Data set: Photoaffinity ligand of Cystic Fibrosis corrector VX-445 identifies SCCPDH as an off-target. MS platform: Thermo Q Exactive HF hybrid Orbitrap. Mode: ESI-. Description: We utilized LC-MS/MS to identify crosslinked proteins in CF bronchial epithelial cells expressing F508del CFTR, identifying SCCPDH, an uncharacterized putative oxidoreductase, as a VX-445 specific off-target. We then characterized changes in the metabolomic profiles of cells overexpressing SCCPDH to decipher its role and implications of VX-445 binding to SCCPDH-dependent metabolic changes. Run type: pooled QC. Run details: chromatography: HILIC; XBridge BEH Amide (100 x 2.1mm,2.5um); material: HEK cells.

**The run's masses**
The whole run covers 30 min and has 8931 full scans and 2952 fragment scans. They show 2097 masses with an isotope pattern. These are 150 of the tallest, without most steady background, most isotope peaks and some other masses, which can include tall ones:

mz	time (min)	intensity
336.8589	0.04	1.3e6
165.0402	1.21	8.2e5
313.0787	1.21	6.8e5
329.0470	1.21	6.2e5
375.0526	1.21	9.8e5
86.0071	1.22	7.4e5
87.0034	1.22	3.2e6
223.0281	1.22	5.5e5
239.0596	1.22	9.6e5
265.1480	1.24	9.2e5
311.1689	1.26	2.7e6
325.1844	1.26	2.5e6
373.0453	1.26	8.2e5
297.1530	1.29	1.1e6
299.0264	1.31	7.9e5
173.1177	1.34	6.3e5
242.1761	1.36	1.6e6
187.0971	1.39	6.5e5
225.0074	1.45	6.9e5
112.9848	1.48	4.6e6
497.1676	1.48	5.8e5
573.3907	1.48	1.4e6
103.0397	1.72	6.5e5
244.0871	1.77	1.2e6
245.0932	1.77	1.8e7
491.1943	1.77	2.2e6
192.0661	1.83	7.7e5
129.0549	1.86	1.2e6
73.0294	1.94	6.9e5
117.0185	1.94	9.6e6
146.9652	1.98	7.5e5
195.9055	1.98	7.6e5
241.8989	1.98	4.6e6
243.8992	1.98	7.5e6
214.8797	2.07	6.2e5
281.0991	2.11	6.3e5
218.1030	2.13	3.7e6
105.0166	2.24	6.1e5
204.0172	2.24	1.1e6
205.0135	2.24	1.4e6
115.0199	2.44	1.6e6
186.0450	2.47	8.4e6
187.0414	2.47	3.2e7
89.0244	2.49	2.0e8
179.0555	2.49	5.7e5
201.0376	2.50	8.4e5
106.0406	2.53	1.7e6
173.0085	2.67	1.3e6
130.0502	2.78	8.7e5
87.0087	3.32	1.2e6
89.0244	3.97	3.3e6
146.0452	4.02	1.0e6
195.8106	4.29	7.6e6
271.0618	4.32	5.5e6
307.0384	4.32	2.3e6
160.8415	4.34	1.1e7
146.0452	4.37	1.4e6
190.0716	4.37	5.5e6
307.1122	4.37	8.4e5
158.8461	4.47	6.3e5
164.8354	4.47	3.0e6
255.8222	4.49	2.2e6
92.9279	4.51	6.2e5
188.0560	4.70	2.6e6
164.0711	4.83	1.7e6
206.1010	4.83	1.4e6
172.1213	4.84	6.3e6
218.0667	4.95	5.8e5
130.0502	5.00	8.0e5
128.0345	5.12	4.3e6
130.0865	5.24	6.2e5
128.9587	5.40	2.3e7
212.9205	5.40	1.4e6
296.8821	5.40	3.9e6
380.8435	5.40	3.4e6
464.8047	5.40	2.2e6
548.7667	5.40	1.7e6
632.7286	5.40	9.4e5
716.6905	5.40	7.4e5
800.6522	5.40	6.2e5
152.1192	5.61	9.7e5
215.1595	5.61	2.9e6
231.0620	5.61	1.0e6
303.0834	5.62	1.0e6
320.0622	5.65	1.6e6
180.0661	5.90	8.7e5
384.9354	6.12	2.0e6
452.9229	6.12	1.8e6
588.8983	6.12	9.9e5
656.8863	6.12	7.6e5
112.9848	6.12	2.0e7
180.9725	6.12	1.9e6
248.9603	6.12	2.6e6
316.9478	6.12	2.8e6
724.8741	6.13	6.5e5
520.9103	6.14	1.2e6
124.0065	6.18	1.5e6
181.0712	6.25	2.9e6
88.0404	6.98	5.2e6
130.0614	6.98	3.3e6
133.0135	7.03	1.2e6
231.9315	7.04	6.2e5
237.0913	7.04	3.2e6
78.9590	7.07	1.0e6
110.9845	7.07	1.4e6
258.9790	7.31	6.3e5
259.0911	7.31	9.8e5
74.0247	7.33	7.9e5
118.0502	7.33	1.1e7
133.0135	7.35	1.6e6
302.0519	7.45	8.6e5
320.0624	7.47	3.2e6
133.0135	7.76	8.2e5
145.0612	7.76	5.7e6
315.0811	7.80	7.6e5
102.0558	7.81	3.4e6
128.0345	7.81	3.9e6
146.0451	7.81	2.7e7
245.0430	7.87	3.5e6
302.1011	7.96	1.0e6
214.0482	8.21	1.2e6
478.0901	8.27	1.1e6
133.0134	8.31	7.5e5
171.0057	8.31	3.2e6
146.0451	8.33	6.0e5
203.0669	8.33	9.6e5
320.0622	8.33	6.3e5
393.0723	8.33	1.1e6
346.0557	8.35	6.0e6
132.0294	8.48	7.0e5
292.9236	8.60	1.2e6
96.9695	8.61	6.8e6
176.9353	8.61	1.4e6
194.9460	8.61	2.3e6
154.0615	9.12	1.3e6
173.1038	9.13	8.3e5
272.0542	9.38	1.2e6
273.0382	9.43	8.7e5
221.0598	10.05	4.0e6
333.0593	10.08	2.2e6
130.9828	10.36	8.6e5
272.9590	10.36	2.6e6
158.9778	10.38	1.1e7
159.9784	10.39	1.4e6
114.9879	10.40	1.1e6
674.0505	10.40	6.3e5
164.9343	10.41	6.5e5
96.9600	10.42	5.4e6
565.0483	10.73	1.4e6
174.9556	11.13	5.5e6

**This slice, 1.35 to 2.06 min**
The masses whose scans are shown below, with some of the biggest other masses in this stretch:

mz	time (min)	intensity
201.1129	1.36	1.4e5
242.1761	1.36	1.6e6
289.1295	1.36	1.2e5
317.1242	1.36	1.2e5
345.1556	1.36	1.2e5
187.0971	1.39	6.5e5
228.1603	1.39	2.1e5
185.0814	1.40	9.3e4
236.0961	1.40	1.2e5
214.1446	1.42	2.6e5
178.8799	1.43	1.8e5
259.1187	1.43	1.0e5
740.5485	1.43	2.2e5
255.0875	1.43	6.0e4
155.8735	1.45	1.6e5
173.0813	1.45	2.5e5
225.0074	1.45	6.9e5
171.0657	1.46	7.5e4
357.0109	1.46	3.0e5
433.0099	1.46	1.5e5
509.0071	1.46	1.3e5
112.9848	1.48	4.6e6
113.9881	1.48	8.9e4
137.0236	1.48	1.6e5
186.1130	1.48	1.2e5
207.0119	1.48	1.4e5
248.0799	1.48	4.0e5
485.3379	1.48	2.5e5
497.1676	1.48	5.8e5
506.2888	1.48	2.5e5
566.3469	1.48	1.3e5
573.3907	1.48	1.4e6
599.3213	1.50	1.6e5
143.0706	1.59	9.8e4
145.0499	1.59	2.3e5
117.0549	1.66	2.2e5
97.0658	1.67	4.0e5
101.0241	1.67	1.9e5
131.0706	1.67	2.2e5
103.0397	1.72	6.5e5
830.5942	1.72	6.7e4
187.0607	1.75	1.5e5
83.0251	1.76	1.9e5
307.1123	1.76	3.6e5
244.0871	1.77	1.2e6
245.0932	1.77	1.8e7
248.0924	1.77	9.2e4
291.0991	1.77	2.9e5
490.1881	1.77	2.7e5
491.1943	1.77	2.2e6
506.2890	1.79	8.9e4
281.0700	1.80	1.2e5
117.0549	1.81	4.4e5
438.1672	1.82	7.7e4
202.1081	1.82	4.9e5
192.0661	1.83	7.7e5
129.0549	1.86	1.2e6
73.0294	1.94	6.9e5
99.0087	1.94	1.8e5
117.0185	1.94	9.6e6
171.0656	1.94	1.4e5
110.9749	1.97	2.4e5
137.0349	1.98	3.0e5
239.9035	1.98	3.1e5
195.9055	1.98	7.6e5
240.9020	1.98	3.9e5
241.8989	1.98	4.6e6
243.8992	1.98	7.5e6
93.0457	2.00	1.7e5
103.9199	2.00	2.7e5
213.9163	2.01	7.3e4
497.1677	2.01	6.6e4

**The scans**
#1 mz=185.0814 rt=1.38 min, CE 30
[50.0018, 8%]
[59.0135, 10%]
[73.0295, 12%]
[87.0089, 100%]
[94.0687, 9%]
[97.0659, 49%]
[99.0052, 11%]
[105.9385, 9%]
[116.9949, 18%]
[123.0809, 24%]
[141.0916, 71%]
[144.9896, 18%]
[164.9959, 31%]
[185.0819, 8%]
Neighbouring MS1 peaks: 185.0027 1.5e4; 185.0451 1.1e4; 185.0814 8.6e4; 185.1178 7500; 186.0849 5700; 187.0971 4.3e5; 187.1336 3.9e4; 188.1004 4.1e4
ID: Ion formula C9H13O4-; adduct and structure open.
Fragment ions: 185.0819 precursor; 141.0916 C8H13O2- loss of CO2; 123.0809 C8H11O- loss of CH2O3; 97.0659 C6H9O- loss of C3H4O3; 87.0089 C3H3O3- loss of C6H10O; 73.0295 C3H5O2-; 59.0135 C2H3O2-

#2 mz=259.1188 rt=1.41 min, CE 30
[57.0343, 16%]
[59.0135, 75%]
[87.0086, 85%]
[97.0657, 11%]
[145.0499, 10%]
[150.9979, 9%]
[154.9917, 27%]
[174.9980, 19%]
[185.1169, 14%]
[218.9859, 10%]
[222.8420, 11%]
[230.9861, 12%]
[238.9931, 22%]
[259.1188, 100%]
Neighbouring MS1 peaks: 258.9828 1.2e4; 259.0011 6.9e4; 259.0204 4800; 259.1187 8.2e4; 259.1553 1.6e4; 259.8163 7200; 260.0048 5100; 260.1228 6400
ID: Best ion formula, uncertain: C12H19O6-. The spectrum may be mixed.
Fragment ions: 259.1188 precursor; 185.1169 C10H17O3- loss of C2H2O3; 145.0499 C6H9O4-; 97.0657 C6H9O-; 87.0086 C3H3O3-; 59.0135 C2H3O2-; 57.0343 C3H5O-

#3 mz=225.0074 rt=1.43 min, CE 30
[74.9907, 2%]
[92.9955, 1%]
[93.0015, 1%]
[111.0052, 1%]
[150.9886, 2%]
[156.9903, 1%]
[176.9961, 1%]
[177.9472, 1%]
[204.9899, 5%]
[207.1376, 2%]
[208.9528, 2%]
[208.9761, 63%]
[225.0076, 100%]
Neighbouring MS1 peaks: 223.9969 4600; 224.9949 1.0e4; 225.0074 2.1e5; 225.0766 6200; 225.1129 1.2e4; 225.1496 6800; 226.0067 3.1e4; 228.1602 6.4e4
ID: Formula candidates: C6H9O7S-, score 0.27. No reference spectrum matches.

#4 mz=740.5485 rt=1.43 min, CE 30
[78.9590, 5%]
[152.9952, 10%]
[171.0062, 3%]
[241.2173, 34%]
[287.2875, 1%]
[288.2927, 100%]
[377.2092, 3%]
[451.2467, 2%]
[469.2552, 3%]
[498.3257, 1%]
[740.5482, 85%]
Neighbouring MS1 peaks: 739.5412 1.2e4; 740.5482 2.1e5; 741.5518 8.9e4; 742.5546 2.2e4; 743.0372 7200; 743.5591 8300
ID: Formula candidates: C38H79NO10P-, score 0.43. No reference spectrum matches.

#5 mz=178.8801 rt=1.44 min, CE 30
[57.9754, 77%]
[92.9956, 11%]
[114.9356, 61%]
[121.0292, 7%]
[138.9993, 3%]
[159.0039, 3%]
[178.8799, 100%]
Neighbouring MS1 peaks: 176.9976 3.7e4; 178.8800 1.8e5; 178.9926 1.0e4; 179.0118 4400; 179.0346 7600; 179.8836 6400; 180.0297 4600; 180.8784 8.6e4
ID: Reads as inorganic or metal-containing ion.

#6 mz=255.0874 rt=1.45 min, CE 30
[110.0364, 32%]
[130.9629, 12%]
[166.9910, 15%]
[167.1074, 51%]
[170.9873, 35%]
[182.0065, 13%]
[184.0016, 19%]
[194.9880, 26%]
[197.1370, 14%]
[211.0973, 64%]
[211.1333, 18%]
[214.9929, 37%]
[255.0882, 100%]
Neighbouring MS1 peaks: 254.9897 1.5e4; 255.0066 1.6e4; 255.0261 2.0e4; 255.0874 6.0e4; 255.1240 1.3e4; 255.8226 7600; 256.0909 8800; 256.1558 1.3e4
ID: Likely formula C12H16O6 ([M-H]-, ion C12H15O6-). The spectrum may be mixed.

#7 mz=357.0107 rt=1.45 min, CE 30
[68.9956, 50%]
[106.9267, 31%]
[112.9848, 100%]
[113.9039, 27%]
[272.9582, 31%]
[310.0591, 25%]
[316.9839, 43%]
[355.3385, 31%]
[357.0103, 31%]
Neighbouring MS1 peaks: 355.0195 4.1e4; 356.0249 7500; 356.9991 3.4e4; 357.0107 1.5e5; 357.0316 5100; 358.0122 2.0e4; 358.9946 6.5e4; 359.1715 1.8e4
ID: Reads as inorganic or metal-containing ion.

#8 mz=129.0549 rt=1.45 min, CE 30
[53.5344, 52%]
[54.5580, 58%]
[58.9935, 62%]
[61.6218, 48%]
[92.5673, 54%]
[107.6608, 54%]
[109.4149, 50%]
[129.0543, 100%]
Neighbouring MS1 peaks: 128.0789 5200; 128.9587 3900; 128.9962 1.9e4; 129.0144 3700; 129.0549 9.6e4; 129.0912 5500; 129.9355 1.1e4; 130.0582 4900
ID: Ion formula C6H9O3-; adduct and structure open. A better scan would help confirm this. Much of the strong signal is not assigned to this ion.

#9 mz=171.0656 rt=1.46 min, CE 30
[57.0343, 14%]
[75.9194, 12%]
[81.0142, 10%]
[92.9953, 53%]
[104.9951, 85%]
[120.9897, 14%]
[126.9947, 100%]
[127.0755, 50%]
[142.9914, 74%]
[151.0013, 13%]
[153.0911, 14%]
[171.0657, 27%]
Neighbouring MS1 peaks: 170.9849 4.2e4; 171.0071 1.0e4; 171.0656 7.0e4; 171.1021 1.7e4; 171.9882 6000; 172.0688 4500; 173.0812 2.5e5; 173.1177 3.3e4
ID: Precursor loses CO2 to 127.0755. Formula: undetermined. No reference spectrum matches.

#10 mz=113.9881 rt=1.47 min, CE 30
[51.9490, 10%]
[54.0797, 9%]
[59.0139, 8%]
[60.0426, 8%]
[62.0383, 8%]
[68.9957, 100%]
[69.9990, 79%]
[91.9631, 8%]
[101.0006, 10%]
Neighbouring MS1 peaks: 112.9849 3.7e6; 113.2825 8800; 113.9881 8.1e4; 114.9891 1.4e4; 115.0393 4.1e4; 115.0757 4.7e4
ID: Precursor loses CO2 to 69.9990. Formula: undetermined. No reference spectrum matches.

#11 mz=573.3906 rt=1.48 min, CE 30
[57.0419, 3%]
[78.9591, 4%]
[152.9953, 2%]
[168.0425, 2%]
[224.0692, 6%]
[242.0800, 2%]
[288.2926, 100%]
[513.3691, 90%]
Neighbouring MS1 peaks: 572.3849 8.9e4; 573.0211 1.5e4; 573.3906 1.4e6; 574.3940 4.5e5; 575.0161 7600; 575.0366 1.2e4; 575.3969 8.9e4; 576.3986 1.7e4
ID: Precursor loses C2H4O2 to 513.3691. Formula candidates: C31H58O7P-, score 0.51; C33H53N2O6-, score 0.27. If right, neutral C31H59O7P, [M-H]-. Under C31H58O7P-: peaks explained: 513.3691 C29H54O5P-, 78.9591 O3P-. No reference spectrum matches.

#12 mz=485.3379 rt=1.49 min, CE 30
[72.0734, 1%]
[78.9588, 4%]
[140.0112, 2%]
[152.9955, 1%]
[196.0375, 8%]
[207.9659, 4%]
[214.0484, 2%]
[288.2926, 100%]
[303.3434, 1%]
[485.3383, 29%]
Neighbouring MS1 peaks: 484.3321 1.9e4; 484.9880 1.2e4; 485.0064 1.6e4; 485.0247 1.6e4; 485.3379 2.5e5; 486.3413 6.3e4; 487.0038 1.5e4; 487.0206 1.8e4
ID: Formula candidates: C22H50N2O7P-, score 0.13. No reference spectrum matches.

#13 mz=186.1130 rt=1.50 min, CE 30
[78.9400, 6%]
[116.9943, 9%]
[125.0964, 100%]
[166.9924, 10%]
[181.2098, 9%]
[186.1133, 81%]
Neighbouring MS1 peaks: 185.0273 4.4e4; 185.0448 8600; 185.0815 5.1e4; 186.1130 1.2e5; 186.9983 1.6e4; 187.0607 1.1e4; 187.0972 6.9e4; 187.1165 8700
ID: Likely formula C9H17NO3 ([M-H]-, ion C9H16NO3-).
Fragment ions: 186.1133 precursor; 125.0964 C8H13O- loss of CH3NO2

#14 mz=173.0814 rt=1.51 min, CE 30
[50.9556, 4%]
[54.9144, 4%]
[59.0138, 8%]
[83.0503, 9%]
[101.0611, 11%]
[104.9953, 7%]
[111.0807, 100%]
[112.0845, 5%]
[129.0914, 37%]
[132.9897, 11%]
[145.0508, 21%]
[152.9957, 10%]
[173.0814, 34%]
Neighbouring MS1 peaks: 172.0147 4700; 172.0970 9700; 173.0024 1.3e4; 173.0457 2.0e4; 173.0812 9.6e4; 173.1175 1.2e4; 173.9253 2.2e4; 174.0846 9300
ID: Ion formula C8H13O4-; adduct and structure open.
Fragment ions: 173.0814 precursor; 145.0508 C6H9O4- loss of C2H4; 129.0914 C7H13O2- loss of CO2; 111.0807 C7H11O- loss of CH2O3; 101.0611 C5H9O2- loss of C3H4O2; 83.0503 C5H7O- loss of C3H6O3; 59.0138 C2H3O2-

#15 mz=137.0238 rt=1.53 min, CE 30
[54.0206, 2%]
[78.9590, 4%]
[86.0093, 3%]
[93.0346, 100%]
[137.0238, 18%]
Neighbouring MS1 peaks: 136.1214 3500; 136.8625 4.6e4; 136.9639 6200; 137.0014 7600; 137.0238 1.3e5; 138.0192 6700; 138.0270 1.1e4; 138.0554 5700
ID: Likely formula C7H6O3 ([M-H]-, ion C7H5O3-).
Structure candidates for C7H6O3 [M-H]-, most likely first: Salicylic acid, O=C(O)c1ccccc1O 0.32; 4-Hydroxybenzoic acid, O=C(O)c1ccc(O)cc1 0.04; 3-hydroxybenzoic acid, O=C(O)c1cccc(O)c1 0.04; something else 0.60
Fragment ions: 137.0238 precursor; 93.0346 C6H5O- loss of CO2

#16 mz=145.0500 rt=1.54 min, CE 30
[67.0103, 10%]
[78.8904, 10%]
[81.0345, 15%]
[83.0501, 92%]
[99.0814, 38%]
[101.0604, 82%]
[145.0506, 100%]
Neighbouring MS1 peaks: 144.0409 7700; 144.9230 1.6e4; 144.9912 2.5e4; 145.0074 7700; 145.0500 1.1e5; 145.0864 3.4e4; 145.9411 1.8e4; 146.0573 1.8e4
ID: Ion formula C6H9O4-; adduct and structure open.
Fragment ions: 145.0506 precursor; 101.0604 C5H9O2- loss of CO2; 83.0501 C5H7O- loss of CH2O3; 81.0345 C5H5O- loss of CH2O2 + H2O

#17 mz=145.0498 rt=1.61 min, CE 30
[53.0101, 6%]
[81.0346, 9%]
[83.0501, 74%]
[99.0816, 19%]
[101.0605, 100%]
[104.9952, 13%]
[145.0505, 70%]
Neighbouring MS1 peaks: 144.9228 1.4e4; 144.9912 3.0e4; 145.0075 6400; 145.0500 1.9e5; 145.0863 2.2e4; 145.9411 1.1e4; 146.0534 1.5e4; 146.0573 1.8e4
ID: Ion formula C6H9O4-; adduct and structure open.
Fragment ions: 145.0505 precursor; 101.0605 C5H9O2- loss of CO2; 83.0501 C5H7O- loss of CH2O3; 81.0346 C5H5O- loss of CH2O2 + H2O

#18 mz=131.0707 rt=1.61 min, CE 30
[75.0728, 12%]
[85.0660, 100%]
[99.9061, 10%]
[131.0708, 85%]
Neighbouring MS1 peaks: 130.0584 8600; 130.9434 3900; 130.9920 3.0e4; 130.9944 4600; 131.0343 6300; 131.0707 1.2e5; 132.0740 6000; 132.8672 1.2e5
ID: Ion formula C6H11O3-; adduct and structure open.
Fragment ions: 131.0708 precursor; 85.0660 C5H9O- loss of CH2O2

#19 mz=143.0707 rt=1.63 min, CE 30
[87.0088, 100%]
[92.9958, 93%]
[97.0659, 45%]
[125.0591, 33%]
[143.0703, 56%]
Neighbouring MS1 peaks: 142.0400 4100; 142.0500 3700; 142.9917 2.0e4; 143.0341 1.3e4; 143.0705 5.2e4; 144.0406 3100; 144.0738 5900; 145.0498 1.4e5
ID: Ion formula C7H11O3-; adduct and structure open.
Fragment ions: 143.0703 precursor; 125.0591 C7H9O2- loss of H2O; 97.0659 C6H9O- loss of CH2O2; 87.0088 C3H3O3- loss of C4H8

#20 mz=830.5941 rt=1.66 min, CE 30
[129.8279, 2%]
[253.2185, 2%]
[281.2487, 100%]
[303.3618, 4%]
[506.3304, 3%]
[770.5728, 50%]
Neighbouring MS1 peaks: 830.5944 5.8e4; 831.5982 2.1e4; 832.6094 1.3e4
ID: Fragments are those of a phosphatidylcholine. Mass fits PC 18:1_18:1, C44H84NO8P, as [M+HCOO]-.
Fragment ions: 281.2487 C18H33O2-

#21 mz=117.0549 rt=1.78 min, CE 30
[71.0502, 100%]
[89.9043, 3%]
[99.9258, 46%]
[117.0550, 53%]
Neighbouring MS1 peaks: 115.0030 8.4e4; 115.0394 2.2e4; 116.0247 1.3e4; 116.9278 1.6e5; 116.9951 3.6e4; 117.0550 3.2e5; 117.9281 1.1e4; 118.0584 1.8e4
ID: Ion formula C5H9O3-; adduct and structure open.
Fragment ions: 117.0550 precursor; 71.0502 C4H7O- loss of CH2O2

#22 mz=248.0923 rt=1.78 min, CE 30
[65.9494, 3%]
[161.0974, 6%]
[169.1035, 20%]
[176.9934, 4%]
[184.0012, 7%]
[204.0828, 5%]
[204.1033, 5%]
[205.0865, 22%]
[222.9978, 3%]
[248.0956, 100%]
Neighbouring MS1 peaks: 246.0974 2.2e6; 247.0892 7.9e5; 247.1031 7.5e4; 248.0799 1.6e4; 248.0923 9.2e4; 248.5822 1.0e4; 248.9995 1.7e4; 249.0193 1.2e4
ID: Precursor loses HNCO to 205.0865, CO2 to 204.1033. Formula: undetermined. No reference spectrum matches.

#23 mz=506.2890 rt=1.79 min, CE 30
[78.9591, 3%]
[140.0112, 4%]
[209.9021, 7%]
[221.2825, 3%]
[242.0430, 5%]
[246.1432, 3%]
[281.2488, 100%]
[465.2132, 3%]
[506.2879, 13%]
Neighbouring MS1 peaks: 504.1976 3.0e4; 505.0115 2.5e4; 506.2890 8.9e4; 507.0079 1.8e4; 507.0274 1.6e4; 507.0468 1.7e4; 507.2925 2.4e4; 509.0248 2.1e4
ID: Likely formula C24H46NO8P ([M-H]-, ion C24H45NO8P-).
Structure candidates for C24H46NO8P [M-H]-, most likely first: CCCCCCCCC=CCCCCCCCC(=O)OCC(COP(=O)(O)OCCN)OC=O (in silico) 0.15; CCCCCCCCC=CCCCCCCCC(=O)OC(COC=O)COP(=O)(O)OCCN (in silico) 0.08; something else 0.77
Fragment ions: 506.2879 precursor; 281.2488 C18H33O2-; 140.0112 C2H7NO4P-

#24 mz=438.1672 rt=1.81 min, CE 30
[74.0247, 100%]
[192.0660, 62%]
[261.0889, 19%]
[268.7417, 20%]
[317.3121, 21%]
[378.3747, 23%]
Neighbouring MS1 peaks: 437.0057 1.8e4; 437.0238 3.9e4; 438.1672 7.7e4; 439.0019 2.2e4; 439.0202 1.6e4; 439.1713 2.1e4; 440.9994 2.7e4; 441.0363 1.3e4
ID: Formula candidates: C23H24N3O6-, score 0.18; C21H29NO7P-, score 0.16. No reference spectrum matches.

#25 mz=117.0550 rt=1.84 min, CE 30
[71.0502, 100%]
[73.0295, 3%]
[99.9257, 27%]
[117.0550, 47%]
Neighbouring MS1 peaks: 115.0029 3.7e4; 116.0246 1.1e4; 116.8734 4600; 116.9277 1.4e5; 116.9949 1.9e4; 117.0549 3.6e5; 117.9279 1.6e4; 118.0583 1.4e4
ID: Ion formula C5H9O3-; adduct and structure open.
Fragment ions: 117.0550 precursor; 71.0502 C4H7O- loss of CH2O2

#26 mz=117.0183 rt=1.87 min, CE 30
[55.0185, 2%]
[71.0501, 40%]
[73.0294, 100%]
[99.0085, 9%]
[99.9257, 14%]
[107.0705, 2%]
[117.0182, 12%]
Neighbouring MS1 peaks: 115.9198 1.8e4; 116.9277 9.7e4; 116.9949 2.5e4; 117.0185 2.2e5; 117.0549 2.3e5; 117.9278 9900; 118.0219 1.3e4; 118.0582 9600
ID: Likely formula C4H6O4 ([M-H]-, ion C4H5O4-).
Structure candidates for C4H6O4 [M-H]-, most likely first: Succinic acid, O=C(O)CCC(=O)O 0.31; Methylmalonic acid, CC(C(=O)O)C(=O)O 0.03; something else 0.66
Fragment ions: 117.0182 precursor; 99.0085 C4H3O3- loss of H2O; 73.0294 C3H5O2- loss of CO2

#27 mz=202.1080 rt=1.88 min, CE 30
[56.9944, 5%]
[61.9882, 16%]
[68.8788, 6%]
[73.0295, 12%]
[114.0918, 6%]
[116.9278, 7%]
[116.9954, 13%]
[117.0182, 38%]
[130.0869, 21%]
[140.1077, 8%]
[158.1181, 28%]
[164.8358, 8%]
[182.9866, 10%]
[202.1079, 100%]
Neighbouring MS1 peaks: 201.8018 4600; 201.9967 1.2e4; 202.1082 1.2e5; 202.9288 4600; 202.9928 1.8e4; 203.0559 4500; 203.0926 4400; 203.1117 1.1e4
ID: Ion formula C9H16NO4-; adduct and structure open. Likely class: Carboxylic acids and derivatives.
Fragment ions: 202.1079 precursor; 158.1181 C8H16NO2- loss of CO2; 140.1077 C8H14NO- loss of CH2O3; 130.0869 C6H12NO2- loss of C3H4O2; 117.0182 C4H5O4- loss of C5H11N; 114.0918 C6H12NO- loss of C3H4O3; 73.0295 C3H5O2-

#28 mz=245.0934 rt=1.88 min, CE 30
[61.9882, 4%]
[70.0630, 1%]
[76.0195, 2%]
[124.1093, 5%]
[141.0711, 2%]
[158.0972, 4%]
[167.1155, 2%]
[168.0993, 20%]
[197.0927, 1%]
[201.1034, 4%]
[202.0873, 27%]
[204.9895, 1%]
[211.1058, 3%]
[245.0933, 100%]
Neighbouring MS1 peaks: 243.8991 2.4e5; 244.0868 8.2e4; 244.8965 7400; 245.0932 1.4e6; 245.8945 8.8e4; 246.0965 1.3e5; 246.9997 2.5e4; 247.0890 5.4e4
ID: Ion formula C13H13N2O3-; adduct and structure open.
Fragment ions: 245.0933 precursor; 202.0873 C12H12NO2- loss of HNCO; 201.1034 C12H13N2O- loss of CO2; 158.0972 C11H12N- loss of C2HNO3; 141.0711 C11H9-

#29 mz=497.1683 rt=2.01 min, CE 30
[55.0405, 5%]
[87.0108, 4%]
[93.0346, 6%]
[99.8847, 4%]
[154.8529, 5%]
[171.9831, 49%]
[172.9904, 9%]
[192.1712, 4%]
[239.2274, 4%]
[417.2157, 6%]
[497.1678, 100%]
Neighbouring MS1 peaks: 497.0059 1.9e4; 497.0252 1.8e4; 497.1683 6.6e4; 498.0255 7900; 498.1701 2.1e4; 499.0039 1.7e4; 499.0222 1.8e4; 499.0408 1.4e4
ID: Likely formula C24H34O7S2 ([M-H]-, ion C24H33O7S2-). A better scan would help confirm this.
Structure candidates for C24H34O7S2 [M-H]-, most likely first: 3-dodecyl-4-(4-sulfophenoxy)benzenesulfonic acid, CCCCCCCCCCCCc1cc(S(=O)(=O)O)ccc1Oc1ccc(S(=O)(=O)O)cc1 0.09; 4-dodecyl-2-(4-sulfophenoxy)benzenesulfonic acid, CCCCCCCCCCCCc1ccc(S(=O)(=O)O)c(Oc2ccc(S(=O)(=O)O)cc2)c1 0.09; 2-dodecyl-4-(4-sulfophenoxy)benzenesulfonic acid, CCCCCCCCCCCCc1cc(Oc2ccc(S(=O)(=O)O)cc2)ccc1S(=O)(=O)O 0.07; 5-dodecyl-2-(4-sulfophenoxy)benzenesulfonic acid, CCCCCCCCCCCCc1ccc(Oc2ccc(S(=O)(=O)O)cc2)c(S(=O)(=O)O)c1 0.05; something else 0.70
Fragment ions: 497.1678 precursor; 172.9904 C6H5O4S-; 93.0346 C6H5O-

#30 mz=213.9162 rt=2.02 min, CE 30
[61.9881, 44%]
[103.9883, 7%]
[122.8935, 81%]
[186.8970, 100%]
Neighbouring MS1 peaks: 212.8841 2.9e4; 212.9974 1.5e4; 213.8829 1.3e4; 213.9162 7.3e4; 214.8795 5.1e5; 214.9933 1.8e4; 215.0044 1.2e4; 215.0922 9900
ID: Reads as inorganic or metal-containing ion.

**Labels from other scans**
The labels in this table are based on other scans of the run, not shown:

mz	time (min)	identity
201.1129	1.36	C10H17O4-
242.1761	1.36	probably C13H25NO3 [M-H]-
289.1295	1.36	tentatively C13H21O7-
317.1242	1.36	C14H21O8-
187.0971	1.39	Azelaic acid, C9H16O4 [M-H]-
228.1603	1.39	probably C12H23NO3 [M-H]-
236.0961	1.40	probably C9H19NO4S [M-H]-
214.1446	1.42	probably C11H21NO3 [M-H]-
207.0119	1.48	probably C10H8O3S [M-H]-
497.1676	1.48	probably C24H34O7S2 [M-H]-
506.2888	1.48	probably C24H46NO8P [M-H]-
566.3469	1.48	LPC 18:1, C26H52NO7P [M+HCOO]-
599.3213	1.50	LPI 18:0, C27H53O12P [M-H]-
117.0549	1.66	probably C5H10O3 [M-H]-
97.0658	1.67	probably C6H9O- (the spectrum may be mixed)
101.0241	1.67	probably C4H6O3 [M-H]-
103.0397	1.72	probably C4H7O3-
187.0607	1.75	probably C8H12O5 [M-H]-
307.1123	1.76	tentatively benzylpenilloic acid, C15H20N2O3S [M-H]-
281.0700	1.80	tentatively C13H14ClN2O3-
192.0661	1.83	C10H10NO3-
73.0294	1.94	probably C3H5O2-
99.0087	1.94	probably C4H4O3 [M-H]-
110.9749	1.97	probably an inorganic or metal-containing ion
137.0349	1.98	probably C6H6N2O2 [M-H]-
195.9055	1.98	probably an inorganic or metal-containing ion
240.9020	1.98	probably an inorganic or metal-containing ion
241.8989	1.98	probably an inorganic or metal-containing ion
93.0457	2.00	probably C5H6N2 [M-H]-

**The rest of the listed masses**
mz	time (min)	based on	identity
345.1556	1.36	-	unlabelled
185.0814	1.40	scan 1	C9H13O4-
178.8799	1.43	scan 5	probably an inorganic or metal-containing ion
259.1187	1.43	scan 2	tentatively C12H19O6- (the spectrum may be mixed)
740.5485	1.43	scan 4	unlabelled
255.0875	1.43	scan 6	probably C12H16O6 [M-H]- (the spectrum may be mixed)
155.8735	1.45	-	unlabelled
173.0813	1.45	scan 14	C8H13O4-
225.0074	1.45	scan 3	unlabelled
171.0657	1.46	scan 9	unlabelled
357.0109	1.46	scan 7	probably an inorganic or metal-containing ion
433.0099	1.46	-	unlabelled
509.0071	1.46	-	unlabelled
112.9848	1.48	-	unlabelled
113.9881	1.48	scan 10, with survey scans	probably an isotope peak of 112.9848
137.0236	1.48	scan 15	probably C7H6O3 [M-H]-
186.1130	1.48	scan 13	probably C9H17NO3 [M-H]-
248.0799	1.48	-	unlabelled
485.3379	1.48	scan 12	unlabelled
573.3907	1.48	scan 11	unlabelled
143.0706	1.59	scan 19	C7H11O3-
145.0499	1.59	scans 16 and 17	C6H9O4-
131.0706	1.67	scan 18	C6H11O3-
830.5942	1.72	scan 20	PC 18:1_18:1, C44H84NO8P [M+HCOO]-
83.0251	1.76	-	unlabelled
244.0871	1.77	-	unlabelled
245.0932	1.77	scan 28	C13H13N2O3-, which with 291.0991 and 491.1943 fits [M-H]- of C13H14N2O3
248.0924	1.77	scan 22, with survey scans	probably an isotope peak of 245.0932
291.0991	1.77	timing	probably [M+HCOO]- of the molecule that gives 245.0932 (C13H14N2O3)
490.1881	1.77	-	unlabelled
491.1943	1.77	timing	probably [2M-H]- of the molecule that gives 245.0932 (C13H14N2O3)
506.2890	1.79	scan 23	probably C24H46NO8P [M-H]-
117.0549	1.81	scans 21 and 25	C5H9O3-
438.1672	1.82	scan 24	unlabelled
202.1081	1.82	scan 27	C9H16NO4-
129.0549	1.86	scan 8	probably C6H9O3- (the spectrum may be mixed)
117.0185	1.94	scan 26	probably C4H6O4 [M-H]-
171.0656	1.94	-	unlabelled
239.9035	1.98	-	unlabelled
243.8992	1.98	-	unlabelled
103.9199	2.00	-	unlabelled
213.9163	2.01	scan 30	probably an inorganic or metal-containing ion
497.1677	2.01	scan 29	probably C24H34O7S2 [M-H]-

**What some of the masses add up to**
- At 1.77 min, 3 masses probably come from one molecule, C13H14N2O3: 245.0932 [M-H]-, 291.0991 [M+HCOO]- and 491.1943 [2M-H]-.